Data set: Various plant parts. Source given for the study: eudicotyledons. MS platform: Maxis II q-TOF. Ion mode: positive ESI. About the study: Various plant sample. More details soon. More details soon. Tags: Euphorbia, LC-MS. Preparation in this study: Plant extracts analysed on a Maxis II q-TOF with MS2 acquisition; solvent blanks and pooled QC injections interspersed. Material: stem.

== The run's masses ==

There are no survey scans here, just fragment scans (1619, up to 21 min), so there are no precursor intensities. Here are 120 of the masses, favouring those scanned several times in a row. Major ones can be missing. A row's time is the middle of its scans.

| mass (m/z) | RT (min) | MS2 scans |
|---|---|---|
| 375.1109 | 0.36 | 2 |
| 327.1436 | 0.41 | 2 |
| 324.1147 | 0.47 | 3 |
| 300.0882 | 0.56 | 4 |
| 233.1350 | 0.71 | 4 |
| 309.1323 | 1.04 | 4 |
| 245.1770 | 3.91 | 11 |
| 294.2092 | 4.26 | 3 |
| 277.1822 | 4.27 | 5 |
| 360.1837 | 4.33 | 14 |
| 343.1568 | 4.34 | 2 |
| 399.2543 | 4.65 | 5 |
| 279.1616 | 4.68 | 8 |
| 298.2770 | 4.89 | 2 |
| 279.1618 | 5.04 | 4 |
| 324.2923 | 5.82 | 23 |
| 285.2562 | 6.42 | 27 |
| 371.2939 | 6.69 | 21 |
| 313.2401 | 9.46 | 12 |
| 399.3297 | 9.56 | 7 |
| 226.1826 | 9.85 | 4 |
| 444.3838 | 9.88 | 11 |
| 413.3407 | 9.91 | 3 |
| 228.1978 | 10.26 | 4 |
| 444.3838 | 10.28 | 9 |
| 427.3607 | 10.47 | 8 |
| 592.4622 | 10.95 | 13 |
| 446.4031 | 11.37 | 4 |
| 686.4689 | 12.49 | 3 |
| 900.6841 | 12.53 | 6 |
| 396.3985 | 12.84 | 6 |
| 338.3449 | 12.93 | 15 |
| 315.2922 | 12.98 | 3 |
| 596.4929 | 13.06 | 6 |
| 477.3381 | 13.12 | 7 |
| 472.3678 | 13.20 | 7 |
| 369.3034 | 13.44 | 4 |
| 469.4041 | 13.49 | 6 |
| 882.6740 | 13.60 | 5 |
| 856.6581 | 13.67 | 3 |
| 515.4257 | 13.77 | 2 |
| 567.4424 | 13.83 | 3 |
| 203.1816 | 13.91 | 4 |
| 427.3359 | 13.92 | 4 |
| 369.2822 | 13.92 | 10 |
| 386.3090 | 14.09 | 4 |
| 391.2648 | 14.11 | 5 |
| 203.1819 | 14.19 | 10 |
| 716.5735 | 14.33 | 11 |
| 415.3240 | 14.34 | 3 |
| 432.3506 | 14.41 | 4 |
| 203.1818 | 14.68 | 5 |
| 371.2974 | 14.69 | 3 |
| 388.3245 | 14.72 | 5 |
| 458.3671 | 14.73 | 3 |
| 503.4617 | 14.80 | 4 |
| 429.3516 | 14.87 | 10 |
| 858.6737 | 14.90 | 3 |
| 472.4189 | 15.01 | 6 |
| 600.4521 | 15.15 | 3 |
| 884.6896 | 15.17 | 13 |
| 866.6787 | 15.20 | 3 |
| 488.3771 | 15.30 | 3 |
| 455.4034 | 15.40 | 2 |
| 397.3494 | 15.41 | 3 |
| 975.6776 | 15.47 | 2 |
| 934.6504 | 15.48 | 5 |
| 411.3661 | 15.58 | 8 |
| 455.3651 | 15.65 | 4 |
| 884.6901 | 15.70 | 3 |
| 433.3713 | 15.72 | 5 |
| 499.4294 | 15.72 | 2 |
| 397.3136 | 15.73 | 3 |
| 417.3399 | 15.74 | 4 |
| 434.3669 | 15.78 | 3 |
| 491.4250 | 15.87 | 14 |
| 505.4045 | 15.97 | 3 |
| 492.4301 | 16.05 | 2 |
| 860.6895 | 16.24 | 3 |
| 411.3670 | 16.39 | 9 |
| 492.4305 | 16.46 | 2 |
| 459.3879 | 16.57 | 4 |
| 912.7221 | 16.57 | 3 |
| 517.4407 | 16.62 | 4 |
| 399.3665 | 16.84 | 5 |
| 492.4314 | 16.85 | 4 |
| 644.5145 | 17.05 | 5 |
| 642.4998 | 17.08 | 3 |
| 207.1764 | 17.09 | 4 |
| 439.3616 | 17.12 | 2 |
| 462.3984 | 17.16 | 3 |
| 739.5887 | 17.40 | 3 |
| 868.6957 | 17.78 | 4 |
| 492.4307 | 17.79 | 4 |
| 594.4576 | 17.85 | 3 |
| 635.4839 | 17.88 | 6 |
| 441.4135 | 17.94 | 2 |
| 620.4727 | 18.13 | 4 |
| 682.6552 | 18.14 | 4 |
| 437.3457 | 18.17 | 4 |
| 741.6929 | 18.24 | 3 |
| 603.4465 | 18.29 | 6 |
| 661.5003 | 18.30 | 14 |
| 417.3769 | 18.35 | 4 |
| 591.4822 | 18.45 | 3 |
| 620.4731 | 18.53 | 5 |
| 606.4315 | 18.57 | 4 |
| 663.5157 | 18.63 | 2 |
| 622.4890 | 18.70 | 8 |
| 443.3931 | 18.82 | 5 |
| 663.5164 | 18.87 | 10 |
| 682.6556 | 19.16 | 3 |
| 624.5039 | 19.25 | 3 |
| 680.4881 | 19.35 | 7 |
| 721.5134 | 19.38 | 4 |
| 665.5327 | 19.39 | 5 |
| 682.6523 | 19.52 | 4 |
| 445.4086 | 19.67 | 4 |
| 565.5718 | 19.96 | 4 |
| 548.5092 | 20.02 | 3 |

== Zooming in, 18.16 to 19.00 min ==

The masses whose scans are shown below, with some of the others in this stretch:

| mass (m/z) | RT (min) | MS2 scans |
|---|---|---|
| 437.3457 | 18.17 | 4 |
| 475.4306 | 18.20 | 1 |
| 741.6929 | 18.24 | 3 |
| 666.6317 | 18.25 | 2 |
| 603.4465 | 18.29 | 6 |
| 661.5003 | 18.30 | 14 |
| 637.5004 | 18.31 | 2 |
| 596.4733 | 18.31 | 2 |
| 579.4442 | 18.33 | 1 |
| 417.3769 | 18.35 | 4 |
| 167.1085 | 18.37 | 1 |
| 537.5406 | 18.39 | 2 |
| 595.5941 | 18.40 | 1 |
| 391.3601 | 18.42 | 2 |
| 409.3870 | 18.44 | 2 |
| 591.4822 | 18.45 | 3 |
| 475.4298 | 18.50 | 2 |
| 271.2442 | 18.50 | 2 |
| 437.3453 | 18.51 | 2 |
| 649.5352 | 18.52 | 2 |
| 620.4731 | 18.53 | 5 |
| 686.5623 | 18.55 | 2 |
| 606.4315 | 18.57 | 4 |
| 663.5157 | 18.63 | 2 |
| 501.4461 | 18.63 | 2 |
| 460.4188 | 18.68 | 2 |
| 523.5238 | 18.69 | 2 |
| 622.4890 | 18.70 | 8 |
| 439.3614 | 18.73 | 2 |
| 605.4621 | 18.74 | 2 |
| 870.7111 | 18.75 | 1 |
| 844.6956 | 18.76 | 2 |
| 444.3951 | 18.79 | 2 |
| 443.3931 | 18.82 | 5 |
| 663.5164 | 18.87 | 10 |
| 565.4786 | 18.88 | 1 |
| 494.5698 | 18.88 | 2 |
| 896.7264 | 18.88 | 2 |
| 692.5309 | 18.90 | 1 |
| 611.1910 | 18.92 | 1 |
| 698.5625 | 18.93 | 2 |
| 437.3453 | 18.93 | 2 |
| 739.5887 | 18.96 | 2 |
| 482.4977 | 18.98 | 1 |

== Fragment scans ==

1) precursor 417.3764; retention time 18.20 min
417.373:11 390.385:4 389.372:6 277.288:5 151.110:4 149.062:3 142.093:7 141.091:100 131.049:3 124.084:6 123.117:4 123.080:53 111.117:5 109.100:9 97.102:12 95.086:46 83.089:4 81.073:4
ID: Tentative composition C28H49O2+.
Annotated peaks: 95.086 C7H11+; 97.102 C7H13+; 109.100 C8H13+; 111.117 C8H15+; 123.080 C8H11O+; 141.091 C8H13O2+; 151.110 C10H15O+; 277.288 C20H37+; 417.373 C28H49O2+ (precursor)

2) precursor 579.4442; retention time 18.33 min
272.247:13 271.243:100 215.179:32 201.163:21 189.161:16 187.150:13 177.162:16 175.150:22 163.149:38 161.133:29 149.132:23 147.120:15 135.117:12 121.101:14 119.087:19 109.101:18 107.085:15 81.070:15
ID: Small ions: 163.149 C12H19+, 135.117 C10H15+, 81.070 C6H9+. Formula: undetermined. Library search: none.

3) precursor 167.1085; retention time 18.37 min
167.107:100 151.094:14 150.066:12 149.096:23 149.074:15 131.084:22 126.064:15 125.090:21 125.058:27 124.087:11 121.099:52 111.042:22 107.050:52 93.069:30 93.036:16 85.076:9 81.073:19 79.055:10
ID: Formula candidates: C10H15O2+ 0.79. Top candidate: [M+H]+ of C10H14O2. Under C10H15O2+: assigned product ions: 149.096 C10H13O+, 131.084 C10H11+, 125.058 C7H9O2+, 111.042 C6H7O2+, 107.050 C7H7O+, 93.069 C7H9+, 79.055 C6H7+. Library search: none.

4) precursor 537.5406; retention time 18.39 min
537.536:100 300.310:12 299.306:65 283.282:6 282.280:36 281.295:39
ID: [M+H]+ of C34H68N2O2; a weak lead is N-[2-(hexadecanoylamino)ethyl]hexadecanamide, CCCCCCCCCCCCCCCC(=O)NCCNC(=O)CCCCCCCCCCCCCCC or something close to it.
Annotated peaks: 281.295 C18H37N2+; 282.280 C18H36NO+; 299.306 C18H39N2O+; 537.536 C34H69N2O2+ (precursor)

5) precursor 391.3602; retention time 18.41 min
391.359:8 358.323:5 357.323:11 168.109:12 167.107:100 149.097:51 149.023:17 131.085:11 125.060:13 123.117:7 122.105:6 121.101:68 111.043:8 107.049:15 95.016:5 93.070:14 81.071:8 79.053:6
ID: Small ions: 81.071 C6H9+. Formula candidates: C26H47O2+ 0.24. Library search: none.

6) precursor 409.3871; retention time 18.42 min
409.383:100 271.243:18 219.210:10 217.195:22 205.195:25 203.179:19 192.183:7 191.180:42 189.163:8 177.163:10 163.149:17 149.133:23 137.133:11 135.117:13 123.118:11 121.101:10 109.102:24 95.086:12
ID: Composition C30H49+; not identified further. A better scan would help confirm this.
Annotated peaks: 95.086 C7H11+; 109.102 C8H13+; 123.118 C9H15+; 135.117 C10H15+; 137.133 C10H17+; 163.149 C12H19+; 177.163 C13H21+; 189.163 C14H21+; 191.180 C14H23+; 203.179 C15H23+; 205.195 C15H25+; 217.195 C16H25+; 219.210 C16H27+; 271.243 C20H31+; 409.383 C30H49+ (precursor)

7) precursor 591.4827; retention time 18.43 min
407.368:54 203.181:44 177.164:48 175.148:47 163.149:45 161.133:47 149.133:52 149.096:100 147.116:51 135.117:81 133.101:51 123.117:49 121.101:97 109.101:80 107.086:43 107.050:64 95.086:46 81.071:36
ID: Formula candidates: C33H67O8+ 0.60; C40H63O3+ 0.12. Top candidate: [M+H]+ of C33H66O8. Under C33H67O8+: assigned product ions: 203.181 C15H23+, 177.164 C13H21+, 175.148 C13H19+, 163.149 C12H19+, 161.133 C12H17+, 149.096 C10H13O+, 147.116 C11H15+, 135.117 C10H15+, 133.101 C10H13+, 123.117 C9H15+, 109.101 C8H13+, 107.086 C8H11+, 107.050 C7H7O+, 95.086 C7H11+, 81.071 C6H9+. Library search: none.

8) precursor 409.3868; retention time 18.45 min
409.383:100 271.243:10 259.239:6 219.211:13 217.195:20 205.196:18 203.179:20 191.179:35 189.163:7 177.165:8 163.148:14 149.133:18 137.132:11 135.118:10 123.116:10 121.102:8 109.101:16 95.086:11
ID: Composition C30H49+; not identified further. A better scan would help confirm this.
Annotated peaks: 95.086 C7H11+; 109.101 C8H13+; 123.116 C9H15+; 135.118 C10H15+; 137.132 C10H17+; 163.148 C12H19+; 177.165 C13H21+; 189.163 C14H21+; 191.179 C14H23+; 203.179 C15H23+; 205.196 C15H25+; 217.195 C16H25+; 219.211 C16H27+; 259.239 C19H31+; 271.243 C20H31+; 409.383 C30H49+ (precursor)

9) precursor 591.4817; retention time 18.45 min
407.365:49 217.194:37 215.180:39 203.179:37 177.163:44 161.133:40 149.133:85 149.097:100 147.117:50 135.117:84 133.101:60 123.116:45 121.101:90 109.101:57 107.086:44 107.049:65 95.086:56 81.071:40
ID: Formula candidates: C33H67O8+ 0.55; C40H63O3+ 0.13. Top candidate: [M+H]+ of C33H66O8. Under C33H67O8+: assigned ions: 217.194 C16H25+, 215.180 C16H23+, 203.179 C15H23+, 177.163 C13H21+, 161.133 C12H17+, 149.097 C10H13O+, 147.117 C11H15+, 135.117 C10H15+, 133.101 C10H13+, 123.116 C9H15+, 109.101 C8H13+, 107.086 C8H11+, 107.049 C7H7O+, 95.086 C7H11+, 81.071 C6H9+. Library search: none.

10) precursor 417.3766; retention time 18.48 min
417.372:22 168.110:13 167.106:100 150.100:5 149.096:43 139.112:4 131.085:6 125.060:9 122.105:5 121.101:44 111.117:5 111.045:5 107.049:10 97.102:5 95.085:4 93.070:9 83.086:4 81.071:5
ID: Tentative composition C28H49O2+.
Annotated peaks: 81.071 C6H9+; 93.070 C7H9+; 97.102 C7H13+; 107.049 C7H7O+; 111.045 C6H7O2+; 111.117 C8H15+; 125.060 C7H9O2+; 131.085 C10H11+; 149.096 C10H13O+; 167.106 C10H15O2+; 417.372 C28H49O2+ (precursor)

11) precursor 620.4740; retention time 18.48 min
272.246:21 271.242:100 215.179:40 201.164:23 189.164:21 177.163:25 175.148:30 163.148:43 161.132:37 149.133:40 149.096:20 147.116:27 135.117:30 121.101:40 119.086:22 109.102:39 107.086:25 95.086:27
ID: Ion C40H62NO4+, likely [M+NH4]+ of C40H58O4; structure open.
Annotated peaks: 95.086 C7H11+; 107.086 C8H11+; 109.102 C8H13+; 119.086 C9H11+; 135.117 C10H15+; 147.116 C11H15+; 149.096 C10H13O+; 161.132 C12H17+; 163.148 C12H19+; 175.148 C13H19+; 177.163 C13H21+; 189.164 C14H21+; 201.164 C15H21+; 215.179 C16H23+; 271.242 C20H31+

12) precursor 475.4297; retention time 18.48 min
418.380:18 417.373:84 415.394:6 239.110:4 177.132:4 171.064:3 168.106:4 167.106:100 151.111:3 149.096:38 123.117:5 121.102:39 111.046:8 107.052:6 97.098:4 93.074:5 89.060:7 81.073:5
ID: Small ions: 123.117 C9H15+, 89.060 C4H9O2+. Formula: undetermined. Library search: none.

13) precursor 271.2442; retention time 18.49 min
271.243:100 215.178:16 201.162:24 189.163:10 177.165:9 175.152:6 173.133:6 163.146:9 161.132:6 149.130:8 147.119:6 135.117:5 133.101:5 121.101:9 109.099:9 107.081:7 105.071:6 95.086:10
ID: Composition C20H31+; not identified further.
Annotated peaks: 95.086 C7H11+; 105.071 C8H9+; 109.099 C8H13+; 133.101 C10H13+; 135.117 C10H15+; 161.132 C12H17+; 173.133 C13H17+ (loss of C7H14); 177.165 C13H21+ (loss of C7H10); 189.163 C14H21+ (loss of C6H10); 201.162 C15H21+ (loss of C5H10); 215.178 C16H23+ (loss of C4H8); 271.243 C20H31+ (precursor)

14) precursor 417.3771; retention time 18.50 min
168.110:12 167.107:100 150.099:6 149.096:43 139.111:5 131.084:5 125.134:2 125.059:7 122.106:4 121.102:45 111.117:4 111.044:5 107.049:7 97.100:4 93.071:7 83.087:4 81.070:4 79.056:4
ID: Tentative composition C28H49O2+.
Annotated peaks: 79.056 C6H7+; 83.087 C6H11+; 93.071 C7H9+; 97.100 C7H13+; 107.049 C7H7O+; 111.044 C6H7O2+; 125.059 C7H9O2+; 131.084 C10H11+; 139.111 C9H15O+; 149.096 C10H13O+; 167.107 C10H15O2+

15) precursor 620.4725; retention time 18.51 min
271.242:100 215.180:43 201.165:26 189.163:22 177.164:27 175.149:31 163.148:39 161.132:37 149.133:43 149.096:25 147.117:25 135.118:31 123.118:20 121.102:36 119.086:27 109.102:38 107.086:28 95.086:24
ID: Ion C40H62NO4+, likely [M+NH4]+ of C40H58O4; structure open.
Annotated peaks: 95.086 C7H11+; 107.086 C8H11+; 109.102 C8H13+; 119.086 C9H11+; 123.118 C9H15+; 135.118 C10H15+; 147.117 C11H15+; 149.096 C10H13O+; 161.132 C12H17+; 163.148 C12H19+; 175.149 C13H19+; 177.164 C13H21+; 189.163 C14H21+; 201.165 C15H21+; 215.180 C16H23+; 271.242 C20H31+

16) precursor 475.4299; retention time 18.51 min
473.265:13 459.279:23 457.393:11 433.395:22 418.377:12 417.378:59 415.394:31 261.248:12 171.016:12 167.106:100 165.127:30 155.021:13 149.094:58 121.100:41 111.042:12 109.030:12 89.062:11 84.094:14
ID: Formula: undetermined. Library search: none.

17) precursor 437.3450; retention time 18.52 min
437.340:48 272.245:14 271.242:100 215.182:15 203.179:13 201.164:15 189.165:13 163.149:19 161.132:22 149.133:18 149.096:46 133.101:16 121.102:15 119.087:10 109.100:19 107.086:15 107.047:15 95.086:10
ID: Composition C30H45O2+; not identified further.
Annotated peaks: 95.086 C7H11+; 107.047 C7H7O+; 107.086 C8H11+; 109.100 C8H13+; 119.087 C9H11+; 133.101 C10H13+; 149.096 C10H13O+; 161.132 C12H17+; 163.149 C12H19+; 189.165 C14H21+; 201.164 C15H21+; 203.179 C15H23+; 215.182 C16H23+; 271.242 C20H31+; 437.340 C30H45O2+ (precursor)

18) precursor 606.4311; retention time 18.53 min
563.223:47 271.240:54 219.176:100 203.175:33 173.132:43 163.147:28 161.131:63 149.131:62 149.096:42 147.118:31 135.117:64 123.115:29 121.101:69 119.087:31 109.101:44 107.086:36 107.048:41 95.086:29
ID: Small ions: 135.117 C10H15+, 107.086 C8H11+, 95.086 C7H11+. Formula candidates: C42H56NO2+ 0.26. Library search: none.

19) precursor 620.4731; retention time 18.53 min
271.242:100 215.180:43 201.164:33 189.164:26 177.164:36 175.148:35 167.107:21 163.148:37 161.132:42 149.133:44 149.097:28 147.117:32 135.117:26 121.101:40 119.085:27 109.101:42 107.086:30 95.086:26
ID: Ion C40H62NO4+, likely [M+NH4]+ of C40H58O4; structure open.
Annotated peaks: 95.086 C7H11+; 107.086 C8H11+; 109.101 C8H13+; 119.085 C9H11+; 135.117 C10H15+; 147.117 C11H15+; 149.097 C10H13O+; 161.132 C12H17+; 163.148 C12H19+; 167.107 C10H15O2+; 175.148 C13H19+; 177.164 C13H21+; 189.164 C14H21+; 201.164 C15H21+; 215.180 C16H23+; 271.242 C20H31+

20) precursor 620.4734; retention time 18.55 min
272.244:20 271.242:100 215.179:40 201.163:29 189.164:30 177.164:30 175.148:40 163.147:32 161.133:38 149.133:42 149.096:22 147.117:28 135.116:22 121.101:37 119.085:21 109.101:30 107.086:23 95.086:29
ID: Ion C40H62NO4+, likely [M+NH4]+ of C40H58O4; structure open.
Annotated peaks: 95.086 C7H11+; 107.086 C8H11+; 109.101 C8H13+; 119.085 C9H11+; 135.116 C10H15+; 147.117 C11H15+; 149.096 C10H13O+; 161.133 C12H17+; 163.147 C12H19+; 175.148 C13H19+; 177.164 C13H21+; 189.164 C14H21+; 201.163 C15H21+; 215.179 C16H23+; 271.242 C20H31+

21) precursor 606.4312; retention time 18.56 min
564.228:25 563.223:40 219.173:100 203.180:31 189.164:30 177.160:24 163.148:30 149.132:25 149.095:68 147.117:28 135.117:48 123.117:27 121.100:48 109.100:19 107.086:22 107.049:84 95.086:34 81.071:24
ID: Small ions: 135.117 C10H15+, 95.086 C7H11+, 81.071 C6H9+. Formula: undetermined. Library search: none.

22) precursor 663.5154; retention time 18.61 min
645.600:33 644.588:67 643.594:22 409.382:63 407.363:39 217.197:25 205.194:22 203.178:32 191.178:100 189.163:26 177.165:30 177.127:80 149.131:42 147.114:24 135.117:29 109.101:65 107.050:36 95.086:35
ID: Tentative composition C42H67N2O4+. This ion alone may not settle the call.
Annotated peaks: 95.086 C7H11+; 107.050 C7H7O+; 109.101 C8H13+; 135.117 C10H15+; 147.114 C6H15N2O2+; 177.127 C12H17O+; 177.165 C13H21+; 189.163 C14H21+; 191.178 C14H23+; 203.178 C15H23+; 205.194 C15H25+; 217.197 C16H25+

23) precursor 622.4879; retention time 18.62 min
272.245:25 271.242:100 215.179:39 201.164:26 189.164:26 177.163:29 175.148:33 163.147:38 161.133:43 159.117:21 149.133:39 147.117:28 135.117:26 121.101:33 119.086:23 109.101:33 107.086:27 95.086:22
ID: Ion C40H64NO4+, likely [M+NH4]+ of C40H60O4; structure open.
Annotated peaks: 95.086 C7H11+; 107.086 C8H11+; 109.101 C8H13+; 119.086 C9H11+; 135.117 C10H15+; 147.117 C11H15+; 159.117 C12H15+; 161.133 C12H17+; 163.147 C12H19+; 175.148 C13H19+; 177.163 C13H21+; 189.164 C14H21+; 201.164 C15H21+; 215.179 C16H23+; 271.242 C20H31+

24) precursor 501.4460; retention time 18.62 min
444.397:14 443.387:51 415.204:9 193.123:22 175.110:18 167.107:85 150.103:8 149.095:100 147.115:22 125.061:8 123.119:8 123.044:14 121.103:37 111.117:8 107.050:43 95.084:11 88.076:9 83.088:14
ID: Tentative composition C32H57N2O2+. This ion alone may not settle the call.
Annotated peaks: 88.076 C4H10NO+; 95.084 C7H11+; 107.050 C7H7O+; 111.117 C8H15+; 123.044 C7H7O2+; 125.061 C7H9O2+; 147.115 C11H15+; 149.095 C10H13O+; 167.107 C10H15O2+; 175.110 C12H15O+; 193.123 C12H17O2+; 443.387 C30H51O2+ (loss of C2H6N2)

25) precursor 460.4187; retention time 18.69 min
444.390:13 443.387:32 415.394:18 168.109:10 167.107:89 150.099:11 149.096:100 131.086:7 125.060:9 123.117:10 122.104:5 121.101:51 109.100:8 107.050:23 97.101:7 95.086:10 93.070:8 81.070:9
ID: Tentative composition C30H54NO2+.
Annotated peaks: 81.070 C6H9+; 93.070 C7H9+; 95.086 C7H11+; 97.101 C7H13+; 107.050 C7H7O+; 109.100 C8H13+; 123.117 C9H15+; 125.060 C7H9O2+; 131.086 C10H11+; 149.096 C10H13O+; 167.107 C10H15O2+; 415.394 C29H51O+ (loss of CH3NO); 443.387 C30H51O2+ (loss of NH3)

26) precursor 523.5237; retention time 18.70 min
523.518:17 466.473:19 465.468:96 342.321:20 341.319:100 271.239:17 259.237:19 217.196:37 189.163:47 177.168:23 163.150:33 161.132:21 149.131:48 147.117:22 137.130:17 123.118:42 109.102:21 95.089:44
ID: Tentative composition C33H67N2O2+. This ion alone may not settle the call.
Annotated peaks: 109.102 C8H13+; 123.118 C9H15+; 147.117 C11H15+; 161.132 C12H17+; 189.163 C14H21+; 217.196 C16H25+; 259.237 C14H31N2O2+; 341.319 C20H41N2O2+; 465.468 C31H61O2+ (loss of C2H6N2); 523.518 C33H67N2O2+ (precursor)

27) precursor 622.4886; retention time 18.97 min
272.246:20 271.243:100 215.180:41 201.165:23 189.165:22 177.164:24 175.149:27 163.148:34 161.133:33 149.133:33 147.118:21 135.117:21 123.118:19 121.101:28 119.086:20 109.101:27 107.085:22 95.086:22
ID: Ion C40H64NO4+, likely [M+NH4]+ of C40H60O4; structure open.
Annotated peaks: 95.086 C7H11+; 107.085 C8H11+; 109.101 C8H13+; 119.086 C9H11+; 123.118 C9H15+; 135.117 C10H15+; 147.118 C11H15+; 161.133 C12H17+; 163.148 C12H19+; 175.149 C13H19+; 177.164 C13H21+; 189.165 C14H21+; 201.165 C15H21+; 215.180 C16H23+; 271.243 C20H31+

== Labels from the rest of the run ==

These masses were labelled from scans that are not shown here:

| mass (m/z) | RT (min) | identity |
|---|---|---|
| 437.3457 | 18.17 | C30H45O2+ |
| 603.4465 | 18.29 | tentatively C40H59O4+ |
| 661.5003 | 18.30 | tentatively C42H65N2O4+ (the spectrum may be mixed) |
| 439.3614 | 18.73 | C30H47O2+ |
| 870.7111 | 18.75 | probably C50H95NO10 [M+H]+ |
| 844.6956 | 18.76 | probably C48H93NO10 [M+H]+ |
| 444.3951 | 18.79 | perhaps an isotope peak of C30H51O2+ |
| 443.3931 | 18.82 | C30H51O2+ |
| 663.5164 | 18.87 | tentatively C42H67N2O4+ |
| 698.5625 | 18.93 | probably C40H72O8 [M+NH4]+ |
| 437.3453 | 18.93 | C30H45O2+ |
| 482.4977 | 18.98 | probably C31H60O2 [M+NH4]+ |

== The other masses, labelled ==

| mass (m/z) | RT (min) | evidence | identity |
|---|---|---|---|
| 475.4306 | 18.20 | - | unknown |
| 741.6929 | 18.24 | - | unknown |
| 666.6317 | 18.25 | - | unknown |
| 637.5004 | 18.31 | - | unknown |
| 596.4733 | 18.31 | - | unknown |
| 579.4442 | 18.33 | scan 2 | unknown |
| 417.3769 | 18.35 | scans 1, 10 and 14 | tentatively C28H49O2+ |
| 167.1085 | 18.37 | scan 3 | unknown |
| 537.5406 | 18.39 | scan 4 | tentatively N-[2-(hexadecanoylamino)ethyl]hexadecanamide or an isomer, C34H68N2O2 [M+H]+, usually a lab contaminant |
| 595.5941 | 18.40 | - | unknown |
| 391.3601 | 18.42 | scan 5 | unknown |
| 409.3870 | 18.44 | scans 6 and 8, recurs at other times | probably C30H49+ (perhaps background, or a peak's tail) |
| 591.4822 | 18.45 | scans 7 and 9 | unknown |
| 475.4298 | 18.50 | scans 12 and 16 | unknown |
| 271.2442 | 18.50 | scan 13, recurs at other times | C20H31+ (perhaps background, or a peak's tail) |
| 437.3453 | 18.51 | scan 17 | C30H45O2+ |
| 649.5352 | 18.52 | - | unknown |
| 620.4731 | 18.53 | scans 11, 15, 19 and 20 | probably C40H58O4 [M+NH4]+ |
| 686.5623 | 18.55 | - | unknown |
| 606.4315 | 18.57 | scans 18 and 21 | unknown |
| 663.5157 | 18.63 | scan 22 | tentatively C42H67N2O4+ |
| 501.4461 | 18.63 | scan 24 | tentatively C32H57N2O2+ |
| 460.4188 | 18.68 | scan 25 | tentatively C30H54NO2+ |
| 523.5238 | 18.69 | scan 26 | tentatively C33H67N2O2+ |
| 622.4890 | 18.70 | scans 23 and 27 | probably C40H60O4 [M+NH4]+ |
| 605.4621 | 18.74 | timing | probably [M+H]+ of the molecule that gives 622.4890 (C40H60O4) |
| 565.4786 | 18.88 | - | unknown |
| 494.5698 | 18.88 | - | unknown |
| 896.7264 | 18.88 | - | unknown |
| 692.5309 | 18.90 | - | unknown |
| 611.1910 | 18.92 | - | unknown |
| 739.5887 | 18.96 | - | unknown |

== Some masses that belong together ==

- At 18.70 min, 2 masses probably come from one molecule, C40H60O4: 622.4890 [M+NH4]+ and 605.4621 [M+H]+.